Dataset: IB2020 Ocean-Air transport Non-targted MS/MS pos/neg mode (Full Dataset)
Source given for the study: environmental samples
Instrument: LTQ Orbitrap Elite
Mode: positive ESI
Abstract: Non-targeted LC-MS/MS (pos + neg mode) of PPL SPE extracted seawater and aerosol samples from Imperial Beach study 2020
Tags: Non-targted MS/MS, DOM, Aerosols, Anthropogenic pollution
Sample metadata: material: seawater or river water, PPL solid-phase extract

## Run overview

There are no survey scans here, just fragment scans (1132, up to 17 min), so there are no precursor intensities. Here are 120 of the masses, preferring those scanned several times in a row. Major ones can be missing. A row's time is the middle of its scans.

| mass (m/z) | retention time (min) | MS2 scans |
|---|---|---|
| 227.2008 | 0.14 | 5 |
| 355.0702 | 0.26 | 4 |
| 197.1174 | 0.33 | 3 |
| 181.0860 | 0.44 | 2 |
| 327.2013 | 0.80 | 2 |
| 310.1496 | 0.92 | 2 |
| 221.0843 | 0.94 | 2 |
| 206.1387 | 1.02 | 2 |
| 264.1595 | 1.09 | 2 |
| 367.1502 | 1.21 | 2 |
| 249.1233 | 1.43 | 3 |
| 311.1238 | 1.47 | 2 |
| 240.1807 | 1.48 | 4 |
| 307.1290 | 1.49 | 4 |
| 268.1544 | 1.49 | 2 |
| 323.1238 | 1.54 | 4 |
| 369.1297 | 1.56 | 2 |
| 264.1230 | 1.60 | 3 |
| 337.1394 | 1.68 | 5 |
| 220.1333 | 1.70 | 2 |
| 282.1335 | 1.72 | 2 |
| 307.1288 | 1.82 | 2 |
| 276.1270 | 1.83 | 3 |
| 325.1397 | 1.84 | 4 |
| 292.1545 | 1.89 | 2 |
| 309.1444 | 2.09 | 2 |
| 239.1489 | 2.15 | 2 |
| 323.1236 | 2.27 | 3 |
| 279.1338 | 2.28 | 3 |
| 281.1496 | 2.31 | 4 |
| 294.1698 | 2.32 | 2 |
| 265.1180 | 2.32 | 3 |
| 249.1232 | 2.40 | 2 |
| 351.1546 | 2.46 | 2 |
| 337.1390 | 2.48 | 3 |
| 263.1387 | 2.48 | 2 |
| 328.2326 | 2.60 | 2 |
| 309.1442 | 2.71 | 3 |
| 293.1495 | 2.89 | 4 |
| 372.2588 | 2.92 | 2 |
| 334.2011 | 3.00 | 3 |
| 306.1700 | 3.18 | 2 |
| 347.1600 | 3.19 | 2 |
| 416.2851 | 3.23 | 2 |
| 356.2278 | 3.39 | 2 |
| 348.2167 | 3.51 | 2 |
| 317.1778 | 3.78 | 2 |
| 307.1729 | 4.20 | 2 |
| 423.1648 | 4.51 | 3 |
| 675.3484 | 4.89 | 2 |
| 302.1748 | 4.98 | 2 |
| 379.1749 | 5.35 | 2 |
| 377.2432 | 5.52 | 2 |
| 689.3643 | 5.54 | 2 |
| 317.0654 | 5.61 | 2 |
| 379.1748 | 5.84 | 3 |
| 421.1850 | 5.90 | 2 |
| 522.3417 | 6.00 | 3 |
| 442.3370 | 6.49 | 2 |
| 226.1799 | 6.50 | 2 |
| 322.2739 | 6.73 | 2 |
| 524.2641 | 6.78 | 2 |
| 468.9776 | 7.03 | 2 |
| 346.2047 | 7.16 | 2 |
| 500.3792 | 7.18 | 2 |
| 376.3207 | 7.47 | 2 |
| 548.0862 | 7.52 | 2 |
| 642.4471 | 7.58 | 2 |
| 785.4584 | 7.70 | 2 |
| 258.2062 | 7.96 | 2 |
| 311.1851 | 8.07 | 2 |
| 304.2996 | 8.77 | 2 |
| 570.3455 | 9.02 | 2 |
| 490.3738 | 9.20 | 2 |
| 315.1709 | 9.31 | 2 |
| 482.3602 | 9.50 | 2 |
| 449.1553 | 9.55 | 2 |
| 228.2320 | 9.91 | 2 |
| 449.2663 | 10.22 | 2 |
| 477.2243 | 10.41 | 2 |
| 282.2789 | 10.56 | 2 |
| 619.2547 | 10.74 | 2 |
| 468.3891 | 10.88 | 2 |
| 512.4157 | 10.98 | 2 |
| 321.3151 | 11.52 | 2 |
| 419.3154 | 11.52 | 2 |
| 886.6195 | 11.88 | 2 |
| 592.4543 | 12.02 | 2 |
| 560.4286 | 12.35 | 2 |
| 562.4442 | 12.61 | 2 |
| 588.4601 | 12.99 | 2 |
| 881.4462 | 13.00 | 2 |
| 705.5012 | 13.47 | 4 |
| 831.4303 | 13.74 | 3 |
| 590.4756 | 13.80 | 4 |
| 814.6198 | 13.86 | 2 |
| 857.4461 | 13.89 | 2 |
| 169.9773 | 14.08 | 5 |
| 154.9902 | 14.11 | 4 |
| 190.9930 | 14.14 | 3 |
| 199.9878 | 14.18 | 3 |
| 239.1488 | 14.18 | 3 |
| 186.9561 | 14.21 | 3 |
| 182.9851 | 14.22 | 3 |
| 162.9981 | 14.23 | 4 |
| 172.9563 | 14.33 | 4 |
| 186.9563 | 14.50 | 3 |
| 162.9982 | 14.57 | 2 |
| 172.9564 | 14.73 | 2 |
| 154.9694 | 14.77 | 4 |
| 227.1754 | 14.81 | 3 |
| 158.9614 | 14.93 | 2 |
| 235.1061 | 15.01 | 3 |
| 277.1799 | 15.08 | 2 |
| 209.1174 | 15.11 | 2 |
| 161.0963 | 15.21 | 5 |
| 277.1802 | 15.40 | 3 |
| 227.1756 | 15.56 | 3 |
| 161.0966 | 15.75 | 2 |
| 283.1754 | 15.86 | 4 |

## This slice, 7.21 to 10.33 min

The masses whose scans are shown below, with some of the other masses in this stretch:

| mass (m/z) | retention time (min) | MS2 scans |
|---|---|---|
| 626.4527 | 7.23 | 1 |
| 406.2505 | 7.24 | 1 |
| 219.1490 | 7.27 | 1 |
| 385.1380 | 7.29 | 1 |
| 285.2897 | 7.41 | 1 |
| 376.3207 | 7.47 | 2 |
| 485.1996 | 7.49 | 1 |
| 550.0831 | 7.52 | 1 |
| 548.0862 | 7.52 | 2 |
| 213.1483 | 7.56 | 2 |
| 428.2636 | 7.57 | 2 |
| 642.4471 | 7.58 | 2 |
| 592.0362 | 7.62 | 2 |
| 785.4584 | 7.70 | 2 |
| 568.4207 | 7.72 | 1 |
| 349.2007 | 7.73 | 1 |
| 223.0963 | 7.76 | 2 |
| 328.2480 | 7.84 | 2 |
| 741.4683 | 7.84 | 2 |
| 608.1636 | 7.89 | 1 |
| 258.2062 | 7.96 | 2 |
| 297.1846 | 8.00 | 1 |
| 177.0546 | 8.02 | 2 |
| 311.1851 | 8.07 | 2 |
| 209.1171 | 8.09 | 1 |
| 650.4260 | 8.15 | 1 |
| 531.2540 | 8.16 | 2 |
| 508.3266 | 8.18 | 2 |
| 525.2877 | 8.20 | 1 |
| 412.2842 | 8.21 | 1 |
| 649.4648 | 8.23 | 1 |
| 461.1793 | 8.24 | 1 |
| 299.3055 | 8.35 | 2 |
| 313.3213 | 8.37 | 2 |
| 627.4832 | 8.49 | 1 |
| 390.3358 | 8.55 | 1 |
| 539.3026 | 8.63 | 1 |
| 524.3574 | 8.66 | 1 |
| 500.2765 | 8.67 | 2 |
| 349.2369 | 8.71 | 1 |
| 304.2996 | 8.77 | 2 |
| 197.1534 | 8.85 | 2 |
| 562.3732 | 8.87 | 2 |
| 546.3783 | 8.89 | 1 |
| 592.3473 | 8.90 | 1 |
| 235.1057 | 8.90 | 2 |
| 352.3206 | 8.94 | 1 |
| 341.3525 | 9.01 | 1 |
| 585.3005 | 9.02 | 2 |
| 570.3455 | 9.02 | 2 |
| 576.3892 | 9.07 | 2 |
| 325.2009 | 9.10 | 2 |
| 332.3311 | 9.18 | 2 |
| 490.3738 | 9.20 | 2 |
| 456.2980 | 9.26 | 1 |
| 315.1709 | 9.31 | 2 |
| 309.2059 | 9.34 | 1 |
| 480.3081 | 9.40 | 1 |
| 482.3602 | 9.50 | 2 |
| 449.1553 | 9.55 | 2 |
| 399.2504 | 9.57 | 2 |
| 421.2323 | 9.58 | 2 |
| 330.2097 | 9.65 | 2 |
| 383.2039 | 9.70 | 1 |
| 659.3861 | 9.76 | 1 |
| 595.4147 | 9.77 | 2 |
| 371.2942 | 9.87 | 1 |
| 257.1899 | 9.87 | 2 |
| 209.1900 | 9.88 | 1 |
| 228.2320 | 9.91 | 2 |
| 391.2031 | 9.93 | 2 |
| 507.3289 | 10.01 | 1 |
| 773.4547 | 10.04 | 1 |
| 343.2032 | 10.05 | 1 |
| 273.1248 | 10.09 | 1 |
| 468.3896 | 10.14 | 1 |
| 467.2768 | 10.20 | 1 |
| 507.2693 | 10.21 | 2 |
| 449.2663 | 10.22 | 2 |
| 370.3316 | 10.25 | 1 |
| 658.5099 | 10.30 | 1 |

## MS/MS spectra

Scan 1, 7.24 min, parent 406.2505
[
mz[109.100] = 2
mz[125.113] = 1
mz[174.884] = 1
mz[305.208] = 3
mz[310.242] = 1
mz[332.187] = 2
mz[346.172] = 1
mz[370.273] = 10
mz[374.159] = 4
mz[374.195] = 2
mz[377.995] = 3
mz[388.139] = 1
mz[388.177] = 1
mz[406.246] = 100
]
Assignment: Neutral losses: HCl to 370.273. Low-mass fragments fit 109.100 C8H13+.

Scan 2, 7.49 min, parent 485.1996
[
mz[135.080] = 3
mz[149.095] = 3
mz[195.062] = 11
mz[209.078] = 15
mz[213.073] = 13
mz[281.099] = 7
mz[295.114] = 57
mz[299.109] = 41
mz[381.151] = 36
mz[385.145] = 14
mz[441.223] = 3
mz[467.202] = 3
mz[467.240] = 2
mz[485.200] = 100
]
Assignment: Likely formula C21H34O11 ([M+Na]+, ion C21H34NaO11+). Class: Carboxylic acids and derivatives.
Structure candidates for C21H34O11 [M+Na]+, most likely first:
  COC(=O)CC(C)OC(=O)CC(C)OC(=O)CC(C)OC(=O)CC(C)OC(=O)CC(C)O (in silico): 0.23
  other: 0.77
Peak assignments:
  485.200: C21H34NaO11+ precursor
  385.145: C16H26NaO9+
  381.151: C17H26NaO8+
  299.109: C12H20NaO7+
  295.114: C13H20NaO6+
  281.099: C12H18NaO6+
  213.073: C8H14NaO5+
  209.078: C9H14NaO4+
  195.062: C8H12NaO4+
  149.095: C10H13O+
  135.080: C9H11O+

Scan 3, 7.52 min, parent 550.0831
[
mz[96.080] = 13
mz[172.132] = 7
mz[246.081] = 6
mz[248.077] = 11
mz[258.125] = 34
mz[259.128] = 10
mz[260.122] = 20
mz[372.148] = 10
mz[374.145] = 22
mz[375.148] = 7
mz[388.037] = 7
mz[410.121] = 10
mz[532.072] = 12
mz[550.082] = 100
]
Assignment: Neutral losses: H2O to 532.072. Low-mass fragments fit 172.132 C9H18NO2+, 96.080 C6H10N+.

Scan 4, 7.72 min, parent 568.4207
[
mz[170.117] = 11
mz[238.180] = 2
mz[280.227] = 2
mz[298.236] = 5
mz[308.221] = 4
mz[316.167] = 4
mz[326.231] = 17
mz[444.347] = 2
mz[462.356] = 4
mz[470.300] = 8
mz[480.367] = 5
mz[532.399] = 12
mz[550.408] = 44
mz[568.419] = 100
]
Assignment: Ion formula probably C32H58NO7+.
Peak assignments:
  568.419: C32H58NO7+ precursor
  550.408: C32H56NO6+ loss of H2O
  532.399: C32H54NO5+ loss of 2 H2O
  480.367: C28H50NO5+ loss of C4H8O2
  462.356: C28H48NO4+
  326.231: C18H32NO4+
  308.221: C18H30NO3+
  298.236: C17H32NO3+
  280.227: C17H30NO2+
  238.180: C14H24NO2+
  170.117: C9H16NO2+

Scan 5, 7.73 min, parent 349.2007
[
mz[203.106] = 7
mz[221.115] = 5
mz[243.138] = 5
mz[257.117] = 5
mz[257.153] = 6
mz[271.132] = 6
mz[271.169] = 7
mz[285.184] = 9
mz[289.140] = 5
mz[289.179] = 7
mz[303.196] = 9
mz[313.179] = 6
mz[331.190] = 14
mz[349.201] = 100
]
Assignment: Likely formula C20H28O5 ([M+H]+, ion C20H29O5+).
Peak assignments:
  349.201: C20H29O5+ precursor
  331.190: C20H27O4+ loss of H2O
  313.179: C20H25O3+ loss of 2 H2O
  289.179: C18H25O3+ loss of C2H4O2
  285.184: C19H25O2+ loss of CH2O2 + H2O
  271.169: C18H23O2+ loss of C2H6O3
  271.132: C17H19O3+
  257.153: C17H21O2+ loss of C3H8O3
  243.138: C16H19O2+
  203.106: C13H15O2+

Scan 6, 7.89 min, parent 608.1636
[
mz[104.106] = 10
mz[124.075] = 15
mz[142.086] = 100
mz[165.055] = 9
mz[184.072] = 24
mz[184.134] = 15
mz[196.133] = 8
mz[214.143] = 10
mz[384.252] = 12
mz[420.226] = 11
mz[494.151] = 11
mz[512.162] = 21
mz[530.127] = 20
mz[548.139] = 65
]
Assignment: Neutral losses: C2H4O2 to 548.139. Low-mass fragments fit 142.086 C7H12NO2+, 124.075 C7H10NO+, 104.106 C5H14NO+.

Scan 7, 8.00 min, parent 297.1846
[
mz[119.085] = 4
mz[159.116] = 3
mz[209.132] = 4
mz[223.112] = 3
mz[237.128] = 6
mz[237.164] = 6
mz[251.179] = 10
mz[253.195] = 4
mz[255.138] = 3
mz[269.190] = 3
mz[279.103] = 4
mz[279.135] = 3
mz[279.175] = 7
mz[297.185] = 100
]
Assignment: Ion formula C20H25O2+; adduct and structure open.
Peak assignments:
  297.185: C20H25O2+ precursor
  269.190: C19H25O+ loss of CO
  255.138: C17H19O2+ loss of C3H6
  253.195: C19H25+ loss of CO2
  251.179: C19H23+ loss of CH2O2
  209.132: C16H17+ loss of C4H8O2
  159.116: C12H15+
  119.085: C9H11+

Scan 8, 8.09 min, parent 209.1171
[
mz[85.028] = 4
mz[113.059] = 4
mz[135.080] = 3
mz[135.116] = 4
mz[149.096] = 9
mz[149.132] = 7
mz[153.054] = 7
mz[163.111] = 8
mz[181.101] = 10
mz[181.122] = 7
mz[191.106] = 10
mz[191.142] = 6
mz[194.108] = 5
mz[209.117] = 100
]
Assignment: Ion formula C12H17O3+; adduct and structure open.
Peak assignments:
  209.117: C12H17O3+ precursor
  191.106: C12H15O2+ loss of H2O
  181.122: C11H17O2+ loss of CO
  163.111: C11H15O+ loss of CH2O2
  153.054: C8H9O3+ loss of C4H8
  149.096: C10H13O+ loss of C2H4O2
  135.116: C10H15+ loss of C2H2O3
  135.080: C9H11O+ loss of C3H6O2
  113.059: C6H9O2+ loss of C6H8O
  85.028: C4H5O2+

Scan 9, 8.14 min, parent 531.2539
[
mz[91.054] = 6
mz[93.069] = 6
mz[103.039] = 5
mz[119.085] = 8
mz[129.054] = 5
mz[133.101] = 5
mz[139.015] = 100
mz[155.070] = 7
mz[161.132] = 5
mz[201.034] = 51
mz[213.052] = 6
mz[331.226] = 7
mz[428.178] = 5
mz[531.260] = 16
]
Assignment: Low-mass fragments fit 161.132 C12H17+, 155.070 C8H11O3+, 129.054 C6H9O3+, 119.085 C9H11+, 93.069 C7H9+, 91.054 C7H7+.

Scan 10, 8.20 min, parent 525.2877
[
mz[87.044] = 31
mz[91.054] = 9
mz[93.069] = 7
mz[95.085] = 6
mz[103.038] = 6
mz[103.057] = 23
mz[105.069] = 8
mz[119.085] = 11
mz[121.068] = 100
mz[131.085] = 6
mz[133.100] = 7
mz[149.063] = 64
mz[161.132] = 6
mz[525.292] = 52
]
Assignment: Tentative formulas, best first: C28H45O7S+ 0.83. Under C28H45O7S+: peaks explained: 161.132 C12H17+, 149.063 C6H13O2S+, 133.100 C10H13+, 131.085 C10H11+, 121.068 C5H13OS+, 119.085 C9H11+, 105.069 C8H9+, 103.057 C5H11S+, 103.038 C4H7O3+, 95.085 C7H11+, 93.069 C7H9+, 91.054 C7H7+, 87.044 C4H7O2+.

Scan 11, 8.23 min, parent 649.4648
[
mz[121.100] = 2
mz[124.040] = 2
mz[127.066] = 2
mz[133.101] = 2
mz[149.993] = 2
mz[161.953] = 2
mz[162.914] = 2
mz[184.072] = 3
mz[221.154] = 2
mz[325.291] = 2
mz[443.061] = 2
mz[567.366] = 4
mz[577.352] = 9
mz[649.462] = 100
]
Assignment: Low-mass fragments fit 133.101 C10H13+, 124.040 C6H6NO2+, 121.100 C9H13+.

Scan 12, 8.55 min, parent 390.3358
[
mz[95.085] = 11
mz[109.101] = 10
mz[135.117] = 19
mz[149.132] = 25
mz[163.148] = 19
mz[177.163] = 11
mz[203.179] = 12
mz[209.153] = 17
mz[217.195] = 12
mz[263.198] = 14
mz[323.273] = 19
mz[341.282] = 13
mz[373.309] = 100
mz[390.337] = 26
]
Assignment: Ion formula C25H44NO2+; adduct and structure open. Class: Steroids and steroid derivatives.
Peak assignments:
  390.337: C25H44NO2+ precursor
  373.309: C25H41O2+ loss of NH3
  341.282: C24H37O+
  323.273: C24H35+
  263.198: C17H27O2+
  217.195: C16H25+
  209.153: C13H21O2+
  203.179: C15H23+
  177.163: C13H21+
  163.148: C12H19+
  149.132: C11H17+
  135.117: C10H15+
  109.101: C8H13+
  95.085: C7H11+

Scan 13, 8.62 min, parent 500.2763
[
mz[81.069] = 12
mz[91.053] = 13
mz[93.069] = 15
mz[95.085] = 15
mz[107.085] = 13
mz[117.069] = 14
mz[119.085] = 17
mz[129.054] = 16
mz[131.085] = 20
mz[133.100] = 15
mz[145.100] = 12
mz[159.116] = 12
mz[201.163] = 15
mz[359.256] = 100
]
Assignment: LPE 20:5, C25H42NO7P, [M+H]+; lysophosphatidylethanolamine by its class-specific fragments. Double-bond position and branching are not determined.
Peak assignments:
  359.256: C23H35O3+
  201.163: C15H21+
  159.116: C12H15+
  145.100: C11H13+
  133.100: C10H13+
  131.085: C10H11+
  129.054: C6H9O3+
  119.085: C9H11+
  117.069: C9H9+
  107.085: C8H11+
  95.085: C7H11+
  93.069: C7H9+
  91.053: C7H7+
  81.069: C6H9+

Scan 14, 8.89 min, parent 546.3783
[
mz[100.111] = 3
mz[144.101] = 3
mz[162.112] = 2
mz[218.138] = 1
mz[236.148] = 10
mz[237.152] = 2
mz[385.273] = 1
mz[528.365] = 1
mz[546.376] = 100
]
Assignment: lyso-DGTS or lyso-DGTA betaine lipid; LDGTS 22:6; C32H51NO6; [M+H]+. Double-bond position and branching are not determined.
Peak assignments:
  546.376: C32H52NO6+ precursor
  528.365: C32H50NO5+ loss of H2O
  385.273: C25H37O3+
  236.148: C10H22NO5+
  218.138: C10H20NO4+
  162.112: C7H16NO3+
  144.101: C7H14NO2+
  100.111: C6H14N+

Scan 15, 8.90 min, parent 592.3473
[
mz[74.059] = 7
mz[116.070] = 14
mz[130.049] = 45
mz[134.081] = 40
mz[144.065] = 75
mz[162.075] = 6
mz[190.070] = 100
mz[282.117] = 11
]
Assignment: Tentative formulas, best first: C32H50NO9+ 0.83. Under C32H50NO9+: fragments: 282.117 C10H20NO8+, 190.070 C7H12NO5+, 162.075 C6H12NO4+.

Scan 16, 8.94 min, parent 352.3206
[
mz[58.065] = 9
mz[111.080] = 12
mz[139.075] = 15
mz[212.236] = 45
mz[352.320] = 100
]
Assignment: Likely formula C22H42NO2 ([M]+, ion C22H42NO2+).
Peak assignments:
  352.320: C22H42NO2+ precursor
  212.236: C14H30N+
  139.075: C8H11O2+
  111.080: C7H11O+
  58.065: C3H8N+

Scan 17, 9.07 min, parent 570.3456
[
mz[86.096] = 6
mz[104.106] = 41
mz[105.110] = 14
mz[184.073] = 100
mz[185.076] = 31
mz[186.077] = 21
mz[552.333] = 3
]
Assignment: Low-mass fragments fit 104.106 C5H14NO+, 86.096 C5H12N+. Commonly read as 104.106 (choline), though other structures fit.

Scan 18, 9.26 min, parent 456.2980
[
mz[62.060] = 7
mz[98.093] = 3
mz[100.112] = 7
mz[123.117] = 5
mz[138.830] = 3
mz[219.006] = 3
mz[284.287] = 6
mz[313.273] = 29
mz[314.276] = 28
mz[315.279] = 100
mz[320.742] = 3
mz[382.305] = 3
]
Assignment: Ion formula probably C21H45NO7P+. What was isolated is the M+2 isotope of that ion.

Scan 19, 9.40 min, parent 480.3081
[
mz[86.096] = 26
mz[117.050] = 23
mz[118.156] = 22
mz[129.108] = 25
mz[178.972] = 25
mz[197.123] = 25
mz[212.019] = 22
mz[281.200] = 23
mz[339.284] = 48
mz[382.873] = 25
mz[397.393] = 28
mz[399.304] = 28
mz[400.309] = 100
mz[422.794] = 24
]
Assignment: Ion formula probably C23H47NO7P+. A better scan would help confirm this.

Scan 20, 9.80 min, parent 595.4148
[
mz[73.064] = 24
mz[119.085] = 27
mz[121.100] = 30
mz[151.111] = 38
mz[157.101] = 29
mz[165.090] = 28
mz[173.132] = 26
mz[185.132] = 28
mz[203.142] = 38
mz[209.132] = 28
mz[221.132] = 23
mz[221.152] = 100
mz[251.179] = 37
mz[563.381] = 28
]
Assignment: Tentative formulas, best first: C41H55O3+ 0.73. Top candidate: [M+H]+ of C41H54O3. Under C41H55O3+: assigned ions: 251.179 C19H23+, 221.152 C14H21O2+, 221.132 C17H17+, 209.132 C16H17+, 203.142 C14H19O+, 185.132 C14H17+, 173.132 C13H17+, 165.090 C10H13O2+, 157.101 C12H13+, 151.111 C10H15O+, 121.100 C9H13+, 119.085 C9H11+, 73.064 C4H9O+. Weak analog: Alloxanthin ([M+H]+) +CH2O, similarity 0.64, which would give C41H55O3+.

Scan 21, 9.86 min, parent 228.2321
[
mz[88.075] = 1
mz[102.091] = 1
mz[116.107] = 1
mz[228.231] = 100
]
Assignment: Likely Tetradecanamide, CCCCCCCCCCCCCC(N)=O or a close isomer (C14H29NO, [M+H]+). Class: Fatty Acyls.
Peak assignments:
  228.231: C14H30NO+ precursor
  116.107: C6H14NO+
  102.091: C5H12NO+
  88.075: C4H10NO+

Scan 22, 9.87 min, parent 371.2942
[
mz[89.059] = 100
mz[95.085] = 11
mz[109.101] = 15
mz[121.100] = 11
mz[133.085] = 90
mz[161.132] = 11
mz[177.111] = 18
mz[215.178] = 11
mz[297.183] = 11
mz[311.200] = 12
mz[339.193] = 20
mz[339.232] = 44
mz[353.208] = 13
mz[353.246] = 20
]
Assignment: Ion formula C25H39O2+; adduct and structure open. A better scan would help confirm this.

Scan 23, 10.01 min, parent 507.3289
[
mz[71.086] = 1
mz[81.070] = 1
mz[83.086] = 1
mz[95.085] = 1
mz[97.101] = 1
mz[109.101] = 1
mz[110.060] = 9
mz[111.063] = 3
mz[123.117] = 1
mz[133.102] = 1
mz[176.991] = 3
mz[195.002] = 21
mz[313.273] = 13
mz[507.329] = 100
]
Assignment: Ion formula C27H48NaO7+; adduct and structure open. Another ion of the same compound would help confirm this.

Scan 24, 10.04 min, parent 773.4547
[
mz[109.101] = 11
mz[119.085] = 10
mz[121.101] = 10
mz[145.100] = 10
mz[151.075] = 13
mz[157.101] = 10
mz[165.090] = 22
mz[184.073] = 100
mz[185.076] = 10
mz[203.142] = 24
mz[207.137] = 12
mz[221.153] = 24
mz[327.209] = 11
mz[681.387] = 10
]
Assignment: Low-mass fragments fit 157.101 C12H13+, 145.100 C11H13+, 121.101 C9H13+, 119.085 C9H11+, 109.101 C8H13+.

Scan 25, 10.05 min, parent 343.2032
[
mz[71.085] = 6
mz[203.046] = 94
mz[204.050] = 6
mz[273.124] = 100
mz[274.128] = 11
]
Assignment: Likely formula C18H31O4P ([M+H]+, ion C18H32O4P+). Class: Organic phosphoric acids and derivatives.
Structure candidates for C18H31O4P [M+H]+, most likely first:
  CCC(C)(C)c1ccc(OP(=O)(OC)OC)c(C(C)(C)CC)c1 (in silico): 0.20
  other: 0.80
Peak assignments:
  273.124: C13H22O4P+ loss of C5H10
  203.046: C8H12O4P+
  71.085: C5H11+

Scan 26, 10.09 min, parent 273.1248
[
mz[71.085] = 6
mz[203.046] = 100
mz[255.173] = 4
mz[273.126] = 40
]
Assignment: Low-mass fragments fit 71.085 C5H11+. Tentative formulas, best first: C13H22O4P+ 0.21; C18H18NaO+ 0.08.

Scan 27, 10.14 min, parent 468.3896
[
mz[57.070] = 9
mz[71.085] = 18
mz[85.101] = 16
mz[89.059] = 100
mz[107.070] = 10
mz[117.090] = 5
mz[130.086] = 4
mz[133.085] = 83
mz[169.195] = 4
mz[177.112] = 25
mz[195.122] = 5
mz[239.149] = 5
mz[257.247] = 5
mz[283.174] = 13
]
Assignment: [M+NH4]+ of C24H50O7; a weak lead is Hexaethylene glycol monododecyl ether, CCCCCCCCCCCCOCCOCCOCCOCCOCCOCCO or something close to it. Class: Organooxygen compounds.
Peak assignments:
  283.174: C12H27O7+
  257.247: C16H33O2+
  239.149: C10H23O6+
  195.122: C8H19O5+
  169.195: C12H25+
  117.090: C6H13O2+
  107.070: C4H11O3+
  85.101: C6H13+
  71.085: C5H11+
  57.070: C4H9+

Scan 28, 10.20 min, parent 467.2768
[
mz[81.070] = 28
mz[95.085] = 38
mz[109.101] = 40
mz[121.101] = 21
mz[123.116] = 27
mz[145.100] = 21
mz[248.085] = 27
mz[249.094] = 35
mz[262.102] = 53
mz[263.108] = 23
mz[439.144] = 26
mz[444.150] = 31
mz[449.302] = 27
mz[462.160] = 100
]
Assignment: Low-mass fragments fit 145.100 C11H13+, 123.116 C9H15+, 121.101 C9H13+, 109.101 C8H13+, 95.085 C7H11+, 81.070 C6H9+.

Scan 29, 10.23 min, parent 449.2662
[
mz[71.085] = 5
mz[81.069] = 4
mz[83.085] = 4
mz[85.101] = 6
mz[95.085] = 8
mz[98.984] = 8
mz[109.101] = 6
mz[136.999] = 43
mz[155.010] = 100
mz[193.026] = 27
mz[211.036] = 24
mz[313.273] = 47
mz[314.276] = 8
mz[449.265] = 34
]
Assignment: Ion formula probably C24H42KO5+. Another ion of the same compound would help confirm this.
Peak assignments:
  449.265: C24H42KO5+ precursor
  313.273: C19H37O3+
  211.036: C8H12KO4+
  193.026: C8H10KO3+
  155.010: C5H8KO3+
  136.999: C5H6KO2+
  109.101: C8H13+
  98.984: C2H4KO2+
  95.085: C7H11+
  85.101: C6H13+
  71.085: C5H11+

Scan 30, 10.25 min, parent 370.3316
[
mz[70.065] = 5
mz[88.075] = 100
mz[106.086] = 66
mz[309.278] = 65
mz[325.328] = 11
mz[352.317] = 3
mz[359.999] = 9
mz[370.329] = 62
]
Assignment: Likely the lipid FA 18:1 amide of diethanolamine (C22H43NO3, [M+H]+).
Peak assignments:
  370.329: C22H44NO3+ precursor
  309.278: C20H37O2+ loss of C2H7NO
  106.086: C4H12NO2+
  88.075: C4H10NO+
  70.065: C4H8N+

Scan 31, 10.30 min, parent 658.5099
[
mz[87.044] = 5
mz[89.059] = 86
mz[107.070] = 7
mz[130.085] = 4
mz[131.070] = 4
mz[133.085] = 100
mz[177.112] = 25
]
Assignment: Likely formula C33H68O11 ([M+NH4]+, ion C33H72NO11+). Class: Organooxygen compounds.
Structure candidates for C33H68O11 [M+NH4]+, most likely first:
  C13-Alcohol-10-ethoxylate, CCCCCCCCCCCCCOCCOCCOCCOCCOCCOCCOCCOCCOCCOCCO: 0.23
  CCCCCCCCCCCC(C)OCCOCCOCCOCCOCCOCCOCCOCCOCCOCCO: 0.20
  CC(C)CCCCCCCCCCOCCOCCOCCOCCOCCOCCOCCOCCOCCOCCO: 0.05
  other: 0.52
Peak assignments:
  177.112: C8H17O4+
  133.085: C6H13O3+
  107.070: C4H11O3+
  89.059: C4H9O2+
  87.044: C4H7O2+

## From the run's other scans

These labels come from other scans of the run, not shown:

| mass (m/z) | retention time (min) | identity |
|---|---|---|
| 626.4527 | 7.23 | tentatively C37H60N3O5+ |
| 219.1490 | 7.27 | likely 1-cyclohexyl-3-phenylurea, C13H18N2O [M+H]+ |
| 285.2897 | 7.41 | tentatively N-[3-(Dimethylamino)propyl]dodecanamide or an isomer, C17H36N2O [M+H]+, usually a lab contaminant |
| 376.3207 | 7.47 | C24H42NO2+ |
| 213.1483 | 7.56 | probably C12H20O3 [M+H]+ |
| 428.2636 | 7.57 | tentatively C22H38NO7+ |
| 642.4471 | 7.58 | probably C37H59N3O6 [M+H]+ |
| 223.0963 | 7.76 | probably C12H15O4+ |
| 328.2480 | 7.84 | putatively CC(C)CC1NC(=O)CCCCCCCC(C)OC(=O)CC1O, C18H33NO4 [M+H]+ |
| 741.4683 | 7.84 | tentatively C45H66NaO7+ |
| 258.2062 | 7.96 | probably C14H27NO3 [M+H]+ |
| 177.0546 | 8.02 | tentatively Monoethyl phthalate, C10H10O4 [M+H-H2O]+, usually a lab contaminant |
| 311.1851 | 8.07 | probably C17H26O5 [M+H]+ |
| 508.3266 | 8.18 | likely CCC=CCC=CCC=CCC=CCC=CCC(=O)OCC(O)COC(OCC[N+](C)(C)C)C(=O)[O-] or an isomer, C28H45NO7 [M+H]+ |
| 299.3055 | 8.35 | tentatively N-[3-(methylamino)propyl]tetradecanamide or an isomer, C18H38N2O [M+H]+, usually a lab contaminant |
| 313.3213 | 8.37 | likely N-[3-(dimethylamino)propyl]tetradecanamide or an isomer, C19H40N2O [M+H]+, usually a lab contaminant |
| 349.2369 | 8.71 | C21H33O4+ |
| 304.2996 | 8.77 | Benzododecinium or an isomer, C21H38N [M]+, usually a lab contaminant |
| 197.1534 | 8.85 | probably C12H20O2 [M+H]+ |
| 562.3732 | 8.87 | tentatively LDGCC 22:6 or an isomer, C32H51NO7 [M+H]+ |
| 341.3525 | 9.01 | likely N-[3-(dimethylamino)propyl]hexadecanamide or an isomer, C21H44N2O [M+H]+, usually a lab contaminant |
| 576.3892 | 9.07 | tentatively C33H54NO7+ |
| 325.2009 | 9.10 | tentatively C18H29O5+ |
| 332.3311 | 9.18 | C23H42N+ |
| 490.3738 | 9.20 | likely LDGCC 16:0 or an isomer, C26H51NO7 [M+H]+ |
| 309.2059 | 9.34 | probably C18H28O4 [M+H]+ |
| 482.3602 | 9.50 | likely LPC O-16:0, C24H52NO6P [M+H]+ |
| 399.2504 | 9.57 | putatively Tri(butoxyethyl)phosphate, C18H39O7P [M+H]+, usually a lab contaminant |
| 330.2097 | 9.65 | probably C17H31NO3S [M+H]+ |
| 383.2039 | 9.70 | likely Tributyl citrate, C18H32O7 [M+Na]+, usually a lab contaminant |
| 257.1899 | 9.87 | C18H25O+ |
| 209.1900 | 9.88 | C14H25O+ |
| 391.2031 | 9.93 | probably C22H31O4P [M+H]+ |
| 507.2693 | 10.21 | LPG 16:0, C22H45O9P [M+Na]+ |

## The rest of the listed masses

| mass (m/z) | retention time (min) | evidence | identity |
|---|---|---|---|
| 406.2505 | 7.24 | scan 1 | unlabelled |
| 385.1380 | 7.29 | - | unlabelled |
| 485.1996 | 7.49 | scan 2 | probably C21H34O11 [M+Na]+ |
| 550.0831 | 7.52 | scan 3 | unlabelled |
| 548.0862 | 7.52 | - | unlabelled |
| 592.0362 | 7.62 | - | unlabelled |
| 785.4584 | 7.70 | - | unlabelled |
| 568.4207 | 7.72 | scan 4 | tentatively C32H58NO7+ |
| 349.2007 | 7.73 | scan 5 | probably C20H28O5 [M+H]+ |
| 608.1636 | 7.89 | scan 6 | unlabelled |
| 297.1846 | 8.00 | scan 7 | C20H25O2+ |
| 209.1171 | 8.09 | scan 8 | C12H17O3+ |
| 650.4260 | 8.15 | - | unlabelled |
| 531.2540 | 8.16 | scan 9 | unlabelled |
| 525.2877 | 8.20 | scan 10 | unlabelled |
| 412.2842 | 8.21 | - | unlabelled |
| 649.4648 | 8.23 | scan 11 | unlabelled |
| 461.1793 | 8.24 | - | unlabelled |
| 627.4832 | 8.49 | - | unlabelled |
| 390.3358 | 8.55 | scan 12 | C25H44NO2+ |
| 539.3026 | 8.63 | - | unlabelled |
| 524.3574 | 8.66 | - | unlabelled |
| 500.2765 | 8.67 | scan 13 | LPE 20:5, C25H42NO7P [M+H]+ |
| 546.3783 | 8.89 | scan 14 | LDGTS 22:6, C32H51NO6 [M+H]+ |
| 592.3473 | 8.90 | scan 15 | unlabelled |
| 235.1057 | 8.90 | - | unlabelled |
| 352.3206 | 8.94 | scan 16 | probably C22H42NO2 [M]+ |
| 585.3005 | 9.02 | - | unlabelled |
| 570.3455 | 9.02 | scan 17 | unlabelled |
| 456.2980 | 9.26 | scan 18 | perhaps an isotope peak of C21H45NO7P+ |
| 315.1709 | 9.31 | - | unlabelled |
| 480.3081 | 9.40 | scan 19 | tentatively C23H47NO7P+ |
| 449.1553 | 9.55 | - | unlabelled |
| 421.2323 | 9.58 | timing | probably [M+Na]+ of the molecule that gives 399.2504 (putatively Tri(butoxyethyl)phosphate), usually a lab contaminant |
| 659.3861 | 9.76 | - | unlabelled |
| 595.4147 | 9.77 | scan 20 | unlabelled |
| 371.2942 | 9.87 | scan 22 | probably C25H39O2+ |
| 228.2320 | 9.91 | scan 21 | likely Tetradecanamide or an isomer, C14H29NO [M+H]+, usually a lab contaminant |
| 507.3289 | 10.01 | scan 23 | probably C27H48NaO7+ |
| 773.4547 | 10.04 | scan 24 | unlabelled |
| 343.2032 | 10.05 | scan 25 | probably C18H31O4P [M+H]+ |
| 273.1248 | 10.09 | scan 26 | unlabelled |
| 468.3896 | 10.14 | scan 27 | tentatively Hexaethylene glycol monododecyl ether or an isomer, C24H50O7 [M+NH4]+, usually a lab contaminant |
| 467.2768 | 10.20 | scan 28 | unlabelled |
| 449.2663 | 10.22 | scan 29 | tentatively C24H42KO5+ |
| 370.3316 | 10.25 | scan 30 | likely FA 18:1 amide of diethanolamine, C22H43NO3 [M+H]+, usually a lab contaminant |
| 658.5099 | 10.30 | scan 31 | probably C33H68O11 [M+NH4]+ |

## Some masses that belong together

- At 9.57 min, 2 masses probably come from one molecule, putatively Tri(butoxyethyl)phosphate (C18H39O7P), usually a lab contaminant: 399.2504 [M+H]+ and 421.2323 [M+Na]+.